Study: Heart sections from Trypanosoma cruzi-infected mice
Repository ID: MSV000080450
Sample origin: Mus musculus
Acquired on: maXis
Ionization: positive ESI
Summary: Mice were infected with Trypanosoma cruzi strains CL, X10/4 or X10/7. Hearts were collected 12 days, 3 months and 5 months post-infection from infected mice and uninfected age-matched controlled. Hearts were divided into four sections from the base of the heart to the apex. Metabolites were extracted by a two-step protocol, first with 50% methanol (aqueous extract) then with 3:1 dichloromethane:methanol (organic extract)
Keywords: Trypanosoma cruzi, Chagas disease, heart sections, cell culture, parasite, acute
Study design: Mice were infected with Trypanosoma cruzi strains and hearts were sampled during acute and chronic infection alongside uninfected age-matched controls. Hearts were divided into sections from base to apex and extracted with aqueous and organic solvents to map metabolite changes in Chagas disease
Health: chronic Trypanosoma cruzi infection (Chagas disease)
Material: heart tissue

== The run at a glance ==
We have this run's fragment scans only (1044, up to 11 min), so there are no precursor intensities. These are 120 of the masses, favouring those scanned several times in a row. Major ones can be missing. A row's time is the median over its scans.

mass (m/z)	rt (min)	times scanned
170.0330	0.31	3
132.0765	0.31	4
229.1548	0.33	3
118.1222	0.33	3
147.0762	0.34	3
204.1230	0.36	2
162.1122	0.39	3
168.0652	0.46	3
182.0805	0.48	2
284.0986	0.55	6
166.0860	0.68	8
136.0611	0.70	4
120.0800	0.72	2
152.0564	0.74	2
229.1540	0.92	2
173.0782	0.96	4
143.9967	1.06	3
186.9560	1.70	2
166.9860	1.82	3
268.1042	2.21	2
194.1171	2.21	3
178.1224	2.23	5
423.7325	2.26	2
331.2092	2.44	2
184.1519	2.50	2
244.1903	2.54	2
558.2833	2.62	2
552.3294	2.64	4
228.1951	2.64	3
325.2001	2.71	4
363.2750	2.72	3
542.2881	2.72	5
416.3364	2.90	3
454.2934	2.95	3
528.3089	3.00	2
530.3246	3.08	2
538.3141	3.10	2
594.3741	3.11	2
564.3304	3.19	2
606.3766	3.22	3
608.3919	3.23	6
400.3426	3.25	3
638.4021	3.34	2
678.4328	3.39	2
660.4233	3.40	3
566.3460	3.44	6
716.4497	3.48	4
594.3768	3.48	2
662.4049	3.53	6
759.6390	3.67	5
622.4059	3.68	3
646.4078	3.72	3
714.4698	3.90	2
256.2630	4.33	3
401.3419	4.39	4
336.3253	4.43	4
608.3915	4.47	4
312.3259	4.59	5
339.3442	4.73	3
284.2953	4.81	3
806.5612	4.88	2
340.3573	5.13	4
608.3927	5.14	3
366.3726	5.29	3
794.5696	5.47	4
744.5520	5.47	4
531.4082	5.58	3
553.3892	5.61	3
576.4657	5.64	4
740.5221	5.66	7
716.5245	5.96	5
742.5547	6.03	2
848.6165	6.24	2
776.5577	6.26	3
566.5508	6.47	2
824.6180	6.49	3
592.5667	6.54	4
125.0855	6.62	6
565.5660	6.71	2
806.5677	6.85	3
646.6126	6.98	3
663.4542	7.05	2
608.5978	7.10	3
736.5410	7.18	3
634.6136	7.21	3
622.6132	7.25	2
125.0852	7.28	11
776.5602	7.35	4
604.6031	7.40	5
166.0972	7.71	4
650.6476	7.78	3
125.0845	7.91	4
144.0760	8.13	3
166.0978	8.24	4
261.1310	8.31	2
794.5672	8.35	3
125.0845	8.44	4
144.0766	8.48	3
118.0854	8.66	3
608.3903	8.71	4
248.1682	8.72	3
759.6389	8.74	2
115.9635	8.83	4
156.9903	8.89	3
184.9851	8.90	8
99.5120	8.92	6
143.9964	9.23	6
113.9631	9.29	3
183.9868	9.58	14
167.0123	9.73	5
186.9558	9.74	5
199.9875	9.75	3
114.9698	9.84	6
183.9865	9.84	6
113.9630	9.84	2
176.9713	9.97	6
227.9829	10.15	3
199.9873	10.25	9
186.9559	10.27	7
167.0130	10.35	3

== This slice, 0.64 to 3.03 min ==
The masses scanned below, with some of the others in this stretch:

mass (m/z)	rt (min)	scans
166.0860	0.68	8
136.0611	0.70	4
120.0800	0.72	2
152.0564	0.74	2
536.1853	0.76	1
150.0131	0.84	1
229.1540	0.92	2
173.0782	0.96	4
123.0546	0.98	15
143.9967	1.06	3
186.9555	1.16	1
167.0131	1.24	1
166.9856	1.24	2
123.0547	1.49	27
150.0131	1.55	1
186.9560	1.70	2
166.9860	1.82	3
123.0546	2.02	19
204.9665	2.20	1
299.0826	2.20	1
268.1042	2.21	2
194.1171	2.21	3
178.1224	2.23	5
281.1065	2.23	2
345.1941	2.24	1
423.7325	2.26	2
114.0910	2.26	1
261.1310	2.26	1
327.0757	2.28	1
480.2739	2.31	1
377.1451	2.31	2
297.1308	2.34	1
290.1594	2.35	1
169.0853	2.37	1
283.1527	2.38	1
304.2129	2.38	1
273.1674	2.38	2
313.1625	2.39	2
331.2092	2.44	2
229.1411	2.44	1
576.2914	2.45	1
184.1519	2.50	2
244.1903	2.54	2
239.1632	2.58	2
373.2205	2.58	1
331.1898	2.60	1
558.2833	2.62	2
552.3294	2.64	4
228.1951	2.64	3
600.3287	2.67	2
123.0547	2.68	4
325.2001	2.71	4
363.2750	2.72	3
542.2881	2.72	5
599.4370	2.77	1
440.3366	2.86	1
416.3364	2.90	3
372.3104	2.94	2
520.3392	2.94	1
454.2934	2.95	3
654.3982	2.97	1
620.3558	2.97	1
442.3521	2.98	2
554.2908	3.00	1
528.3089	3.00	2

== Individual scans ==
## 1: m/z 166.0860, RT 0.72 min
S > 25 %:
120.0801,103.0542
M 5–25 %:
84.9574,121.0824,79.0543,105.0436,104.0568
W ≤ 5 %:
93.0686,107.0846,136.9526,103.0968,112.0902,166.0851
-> Assigned product ions: 120.0801 C8H10N+, 103.0542 C8H7+, 93.0686 C7H9+, 79.0543 C6H7+. C9H11NO2, seen as [M+H]+; assigned to Phenylalanine, NC(Cc1ccccc1)C(=O)O. Likely class: Carboxylic acids and derivatives.
Structure candidates for C9H11NO2 [M+H]+, most likely first: Phenylalanine, NC(Cc1ccccc1)C(=O)O 0.92; not listed 0.08

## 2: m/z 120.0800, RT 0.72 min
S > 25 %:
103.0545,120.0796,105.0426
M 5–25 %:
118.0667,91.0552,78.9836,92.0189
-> Fragments: 103.0545 C8H7+, 91.0552 C7H7+. Ion formula C8H10N+; adduct and structure open. May be an in-source fragment.

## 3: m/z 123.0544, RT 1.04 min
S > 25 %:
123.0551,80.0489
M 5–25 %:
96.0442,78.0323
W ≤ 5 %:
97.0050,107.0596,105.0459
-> Putatively Nicotinamide (C6H6N2O, [M+H]+): NC(=O)c1cccnc1 The spectrum does not separate it from Isonicotinamide (NC(=O)c1ccncc1). Compound class: Organoheterocyclic compounds / Pyridines and derivatives.

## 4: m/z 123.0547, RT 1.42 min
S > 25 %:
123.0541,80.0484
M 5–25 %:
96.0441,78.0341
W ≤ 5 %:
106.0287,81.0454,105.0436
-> C6H6N2O, seen as [M+H]+; assigned to Nicotinamide, NC(=O)c1cccnc1. Likely class: Pyridines and derivatives.
Structure candidates for C6H6N2O [M+H]+, most likely first: Nicotinamide, NC(=O)c1cccnc1 0.90; not listed 0.10

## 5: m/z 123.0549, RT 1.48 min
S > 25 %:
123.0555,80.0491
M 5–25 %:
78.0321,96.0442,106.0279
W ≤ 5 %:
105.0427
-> Fragment formulas: 106.0279 C6H4NO+, 105.0427 C6H5N2+, 96.0442 C5H6NO+, 80.0491 C5H6N+, 78.0321 C5H4N+. C6H6N2O, seen as [M+H]+; assigned to Nicotinamide, NC(=O)c1cccnc1. Likely class: Pyridines and derivatives.
Structure candidates for C6H6N2O [M+H]+, most likely first: Nicotinamide, NC(=O)c1cccnc1 0.90; not listed 0.10

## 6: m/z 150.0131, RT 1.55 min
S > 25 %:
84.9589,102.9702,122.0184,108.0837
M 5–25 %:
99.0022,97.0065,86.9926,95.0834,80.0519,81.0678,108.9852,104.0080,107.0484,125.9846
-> Reads as inorganic or metal-containing ion. A better scan would help confirm this.

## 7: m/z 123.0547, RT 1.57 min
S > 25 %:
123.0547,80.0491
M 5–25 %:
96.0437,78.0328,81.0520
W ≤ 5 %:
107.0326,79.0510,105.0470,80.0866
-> C6H6N2O, seen as [M+H]+; assigned to Nicotinamide, NC(=O)c1cccnc1. Likely class: Pyridines and derivatives.
Structure candidates for C6H6N2O [M+H]+, most likely first: Nicotinamide, NC(=O)c1cccnc1 0.90; not listed 0.10

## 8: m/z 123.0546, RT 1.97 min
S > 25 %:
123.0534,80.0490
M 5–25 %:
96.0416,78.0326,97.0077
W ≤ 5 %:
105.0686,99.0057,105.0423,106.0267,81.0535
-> Assigned ions: 106.0267 C6H4NO+, 80.0490 C5H6N+, 78.0326 C5H4N+. Nicotinamide, C6H6N2O, [M+H]+, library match (level 2). SMILES NC(=O)c1cccnc1 Alternative with the same formula: Isonicotinamide (NC(=O)c1ccncc1).

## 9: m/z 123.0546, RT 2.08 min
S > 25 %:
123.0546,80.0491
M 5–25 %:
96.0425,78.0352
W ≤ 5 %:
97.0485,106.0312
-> C6H6N2O, seen as [M+H]+; assigned to Nicotinamide, NC(=O)c1cccnc1. Likely class: Pyridines and derivatives.
Structure candidates for C6H6N2O [M+H]+, most likely first: Nicotinamide, NC(=O)c1cccnc1 0.90; not listed 0.10

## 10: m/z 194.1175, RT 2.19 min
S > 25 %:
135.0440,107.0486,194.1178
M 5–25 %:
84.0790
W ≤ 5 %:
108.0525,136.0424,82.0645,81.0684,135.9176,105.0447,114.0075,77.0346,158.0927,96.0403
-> Peaks explained: 135.0440 C8H7O2+, 107.0486 C7H7O+, 84.0790 C5H10N+. Ion formula C11H16NO2+; adduct and structure open.

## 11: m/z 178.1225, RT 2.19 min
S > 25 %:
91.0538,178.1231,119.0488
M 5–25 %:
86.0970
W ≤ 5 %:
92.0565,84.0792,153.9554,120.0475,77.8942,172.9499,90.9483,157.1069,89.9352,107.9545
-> Assigned ions: 119.0488 C8H7O+, 91.0538 C7H7+, 86.0970 C5H12N+. Ion formula C11H16NO+; adduct and structure open.
Structure candidates for C11H16NO [M]+, most likely first: (2-formylphenyl)methyl-trimethylazanium, C[N+](C)(C)Cc1ccccc1C=O 0.38; (4-formylphenyl)methyl-trimethylazanium, C[N+](C)(C)Cc1ccc(C=O)cc1 0.25; trimethyl-(2-oxo-1-phenylethyl)azanium, C[N+](C)(C)C(C=O)c1ccccc1 0.05; trimethyl(phenacyl)azanium, C[N+](C)(C)CC(=O)c1ccccc1 0.05; not listed 0.27

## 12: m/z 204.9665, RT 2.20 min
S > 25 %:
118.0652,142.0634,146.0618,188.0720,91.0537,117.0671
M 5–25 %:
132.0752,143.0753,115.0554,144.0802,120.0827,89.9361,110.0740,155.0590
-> No confident formula. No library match.

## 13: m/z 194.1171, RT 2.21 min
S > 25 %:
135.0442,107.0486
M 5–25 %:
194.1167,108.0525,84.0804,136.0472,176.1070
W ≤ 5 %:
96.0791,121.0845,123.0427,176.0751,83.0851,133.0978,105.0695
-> Ion formula C11H16NO2+; adduct and structure open.
Structure candidates, most likely first: (4-carboxyphenyl)methyl-trimethylazanium, C[N+](C)(C)Cc1ccc(C(=O)O)cc1 as [M]+ 0.14; 2-phenyl-2-(trimethylazaniumyl)acetate, C[N+](C)(C)C(C(=O)[O-])c1ccccc1 as [M+H]+ 0.03; C[N+](C)(C)CC(=O)c1ccc(O)cc1 as [M]+ (in silico) 0.03; not listed 0.80

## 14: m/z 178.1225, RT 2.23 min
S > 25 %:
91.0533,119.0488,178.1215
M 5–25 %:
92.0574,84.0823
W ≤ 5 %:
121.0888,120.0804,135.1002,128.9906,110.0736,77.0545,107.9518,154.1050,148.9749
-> Ion formula C11H16NO+; adduct and structure open.
Structure candidates for C11H16NO [M]+, most likely first: (2-formylphenyl)methyl-trimethylazanium, C[N+](C)(C)Cc1ccccc1C=O 0.38; (4-formylphenyl)methyl-trimethylazanium, C[N+](C)(C)Cc1ccc(C=O)cc1 0.25; trimethyl-(2-oxo-1-phenylethyl)azanium, C[N+](C)(C)C(C=O)c1ccccc1 0.05; trimethyl(phenacyl)azanium, C[N+](C)(C)CC(=O)c1ccccc1 0.05; not listed 0.27

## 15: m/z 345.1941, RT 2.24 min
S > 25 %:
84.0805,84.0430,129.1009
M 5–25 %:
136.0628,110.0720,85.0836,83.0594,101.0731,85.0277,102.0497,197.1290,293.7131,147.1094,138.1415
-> Fragments with one fitting formula: 84.0805 C5H10N+. Possible markers: 84.0805 (lysine or pipecolate immonium). No confident formula. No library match.

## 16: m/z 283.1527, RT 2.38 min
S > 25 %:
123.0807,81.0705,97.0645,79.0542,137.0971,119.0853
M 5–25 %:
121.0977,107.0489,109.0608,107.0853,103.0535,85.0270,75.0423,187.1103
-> Precursor loses C6H10O5 to 121.0977. Fragments with one fitting formula: 119.0853 C9H11+, 107.0853 C8H11+, 81.0705 C6H9+, 79.0542 C6H7+, 75.0423 C3H7O2+. No confident formula. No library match.

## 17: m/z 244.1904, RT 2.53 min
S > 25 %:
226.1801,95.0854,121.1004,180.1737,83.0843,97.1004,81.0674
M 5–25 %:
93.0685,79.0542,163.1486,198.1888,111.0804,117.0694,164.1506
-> Likely formula C13H25NO3 ([M+H]+, ion C13H26NO3+). Likely class: Fatty Acyls.
Structure candidates for C13H25NO3 [M+H]+, most likely first: 13-amino-13-oxotridecanoic acid, NC(=O)CCCCCCCCCCCC(=O)O (in silico) 0.21; not listed 0.79

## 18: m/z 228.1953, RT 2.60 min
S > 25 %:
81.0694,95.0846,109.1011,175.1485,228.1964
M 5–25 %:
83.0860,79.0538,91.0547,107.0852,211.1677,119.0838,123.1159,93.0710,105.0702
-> Ion formula C13H26NO2+; adduct and structure open.

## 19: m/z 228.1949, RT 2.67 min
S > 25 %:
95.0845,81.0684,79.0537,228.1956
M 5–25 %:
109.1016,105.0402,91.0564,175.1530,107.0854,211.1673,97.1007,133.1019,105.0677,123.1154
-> Ion formula C13H26NO2+; adduct and structure open.

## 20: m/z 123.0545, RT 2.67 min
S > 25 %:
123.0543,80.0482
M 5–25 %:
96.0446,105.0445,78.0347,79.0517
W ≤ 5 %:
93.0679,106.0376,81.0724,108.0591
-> Ion formula C6H7N2O+; adduct and structure open. Likely class: Pyridines and derivatives.

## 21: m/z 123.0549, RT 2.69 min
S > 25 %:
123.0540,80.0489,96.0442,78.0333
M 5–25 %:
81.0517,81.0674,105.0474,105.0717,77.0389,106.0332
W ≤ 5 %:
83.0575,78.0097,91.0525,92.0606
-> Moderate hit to Nicotinamide, c1ncccc1C(N)=O; C6H6N2O as [M+H]+. The formula is firmer than the structure. The isomer Isonicotinamide (NC(=O)c1ccncc1) fits about as well. Class: Pyridines and derivatives.

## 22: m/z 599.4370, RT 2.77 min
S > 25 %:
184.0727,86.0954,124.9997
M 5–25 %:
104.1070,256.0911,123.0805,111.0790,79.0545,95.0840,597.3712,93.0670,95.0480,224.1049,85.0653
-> Fragments with one fitting formula: 104.1070 C5H14NO+, 86.0954 C5H12N+, 79.0545 C6H7+. Possible markers: 104.1070 (choline). No confident formula. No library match.

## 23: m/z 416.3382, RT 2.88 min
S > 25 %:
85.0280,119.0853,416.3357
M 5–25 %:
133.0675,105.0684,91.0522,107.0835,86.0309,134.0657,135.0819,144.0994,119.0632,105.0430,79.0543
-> Fragments: 119.0853 C9H11+, 105.0684 C8H9+, 85.0280 C4H5O2+. [M+H]+ of CAR 16:0;O, C23H45NO5 (rule-based lipid annotation). The places of the oxygens and of any double bond are not determined.

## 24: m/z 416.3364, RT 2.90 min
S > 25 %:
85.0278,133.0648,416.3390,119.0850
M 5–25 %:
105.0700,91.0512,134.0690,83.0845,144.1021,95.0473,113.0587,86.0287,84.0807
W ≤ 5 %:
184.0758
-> Lipid: CAR 16:0;O (C23H45NO5, [M+H]+).

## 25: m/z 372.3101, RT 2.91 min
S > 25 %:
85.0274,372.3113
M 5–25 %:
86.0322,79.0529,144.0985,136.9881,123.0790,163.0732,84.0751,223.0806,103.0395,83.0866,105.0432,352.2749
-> Assigned ions: 123.0790 C8H11O+, 85.0274 C4H5O2+, 79.0529 C6H7+. Ion formula C21H42NO4+; adduct and structure open. Likely class: Fatty Acyls.

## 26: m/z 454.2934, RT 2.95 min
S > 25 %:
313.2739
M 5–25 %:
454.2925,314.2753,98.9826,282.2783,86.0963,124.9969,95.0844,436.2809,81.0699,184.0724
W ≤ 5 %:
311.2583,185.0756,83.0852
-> Comes out with scan 23, and together they fit one molecule, C23H45NO5, as [M+H]+ there and [M+K]+ here. From this scan alone: Peaks explained: 436.2809 C21H43NO6P+, 313.2739 C19H37O3+, 282.2783 C18H36NO+, 98.9826 H4O4P+, 95.0844 C7H11+, 86.0963 C5H12N+. Ion formula C21H45NO7P+; adduct and structure open. Likely class: Glycerophospholipids.

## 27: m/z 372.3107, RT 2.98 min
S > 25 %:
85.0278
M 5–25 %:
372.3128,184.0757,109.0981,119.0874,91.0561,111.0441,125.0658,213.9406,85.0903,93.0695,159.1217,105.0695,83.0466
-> Tentative composition C21H42NO4+. Likely class: Fatty Acyls.

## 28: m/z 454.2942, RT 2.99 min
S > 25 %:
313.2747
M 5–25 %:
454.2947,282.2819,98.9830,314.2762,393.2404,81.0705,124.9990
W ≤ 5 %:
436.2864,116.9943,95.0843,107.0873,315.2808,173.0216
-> Comes out with scan 23, and the two masses fit one molecule, C23H45NO5, as [M+H]+ there and [M+K]+ here. Going by this scan only: Fragments are those of a lysophosphatidylethanolamine. Mass fits LPE 16:0, C21H44NO7P, as [M+H]+. Branching and the place of the chain on the backbone are not determined.

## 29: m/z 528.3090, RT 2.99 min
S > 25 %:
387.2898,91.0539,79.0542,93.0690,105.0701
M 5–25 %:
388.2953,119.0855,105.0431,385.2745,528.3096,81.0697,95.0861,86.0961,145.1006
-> LPE 22:5, C27H46NO7P, [M+H]+; lysophosphatidylethanolamine by its class-specific fragments. The chain is known only by its carbons and double bonds.

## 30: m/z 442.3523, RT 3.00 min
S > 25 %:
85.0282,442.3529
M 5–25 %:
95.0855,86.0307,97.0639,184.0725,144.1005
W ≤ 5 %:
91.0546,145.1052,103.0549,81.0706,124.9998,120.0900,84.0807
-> Fragments: 144.1005 C7H14NO2+, 97.0639 C6H9O+, 95.0855 C7H11+, 85.0282 C4H5O2+. [M+H]+ of CAR 18:1;O, C25H47NO5 (rule-based lipid annotation).

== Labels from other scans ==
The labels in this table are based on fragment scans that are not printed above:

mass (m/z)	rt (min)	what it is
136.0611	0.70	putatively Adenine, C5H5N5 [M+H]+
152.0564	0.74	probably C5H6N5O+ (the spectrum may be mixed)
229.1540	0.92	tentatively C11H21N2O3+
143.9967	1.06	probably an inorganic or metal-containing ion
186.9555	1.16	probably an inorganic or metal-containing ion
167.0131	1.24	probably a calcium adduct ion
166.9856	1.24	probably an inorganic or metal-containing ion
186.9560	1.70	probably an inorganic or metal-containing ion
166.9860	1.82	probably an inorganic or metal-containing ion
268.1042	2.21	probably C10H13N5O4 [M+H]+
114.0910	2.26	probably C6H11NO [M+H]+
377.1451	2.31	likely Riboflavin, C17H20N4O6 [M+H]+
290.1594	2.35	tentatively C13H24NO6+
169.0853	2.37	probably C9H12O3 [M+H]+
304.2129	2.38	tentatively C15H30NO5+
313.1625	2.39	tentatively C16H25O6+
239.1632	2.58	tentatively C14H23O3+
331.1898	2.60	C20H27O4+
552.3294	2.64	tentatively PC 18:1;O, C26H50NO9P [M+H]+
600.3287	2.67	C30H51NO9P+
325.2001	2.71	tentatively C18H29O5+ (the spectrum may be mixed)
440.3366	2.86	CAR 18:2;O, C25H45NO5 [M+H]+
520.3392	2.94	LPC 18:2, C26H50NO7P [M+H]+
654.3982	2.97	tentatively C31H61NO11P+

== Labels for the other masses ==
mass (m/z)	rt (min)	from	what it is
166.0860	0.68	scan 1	Phenylalanine, C9H11NO2 [M+H]+
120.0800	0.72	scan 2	C8H10N+
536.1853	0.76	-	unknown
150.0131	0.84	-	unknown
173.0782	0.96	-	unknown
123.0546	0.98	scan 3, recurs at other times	putatively Nicotinamide or an isomer, C6H6N2O [M+H]+ (perhaps background, or a peak's tail)
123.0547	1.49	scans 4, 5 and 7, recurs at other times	Nicotinamide, C6H6N2O [M+H]+ (perhaps background, or a peak's tail)
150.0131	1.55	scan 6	probably an inorganic or metal-containing ion
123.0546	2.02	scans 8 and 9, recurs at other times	putatively Nicotinamide or an isomer, C6H6N2O [M+H]+ (perhaps background, or a peak's tail)
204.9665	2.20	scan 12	unknown
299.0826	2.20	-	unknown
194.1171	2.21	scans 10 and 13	C11H16NO2+
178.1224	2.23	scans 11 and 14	C11H16NO+
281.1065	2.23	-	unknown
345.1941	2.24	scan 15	unknown
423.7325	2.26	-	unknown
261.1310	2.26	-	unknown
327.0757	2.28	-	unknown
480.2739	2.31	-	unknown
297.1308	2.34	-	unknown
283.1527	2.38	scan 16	unknown
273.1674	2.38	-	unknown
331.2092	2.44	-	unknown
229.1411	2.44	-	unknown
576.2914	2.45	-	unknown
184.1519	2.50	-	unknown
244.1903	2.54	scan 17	probably C13H25NO3 [M+H]+
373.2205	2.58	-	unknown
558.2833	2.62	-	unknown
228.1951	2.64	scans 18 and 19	C13H26NO2+
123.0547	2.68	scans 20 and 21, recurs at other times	tentatively Nicotinamide or an isomer, C6H6N2O [M+H]+ (perhaps background, or a peak's tail)
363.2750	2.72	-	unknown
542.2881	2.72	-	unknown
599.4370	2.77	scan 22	unknown
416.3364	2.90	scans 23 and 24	CAR 16:0;O, C23H45NO5 [M+H]+
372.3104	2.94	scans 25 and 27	C21H42NO4+
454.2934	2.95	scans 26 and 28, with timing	LPE 16:0, C21H44NO7P [M+H]+, though it may just be [M+K]+ of the molecule that gives 416.3364 (CAR 16:0;O)
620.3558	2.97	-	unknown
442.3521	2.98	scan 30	CAR 18:1;O, C25H47NO5 [M+H]+
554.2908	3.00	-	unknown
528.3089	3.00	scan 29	LPE 22:5, C27H46NO7P [M+H]+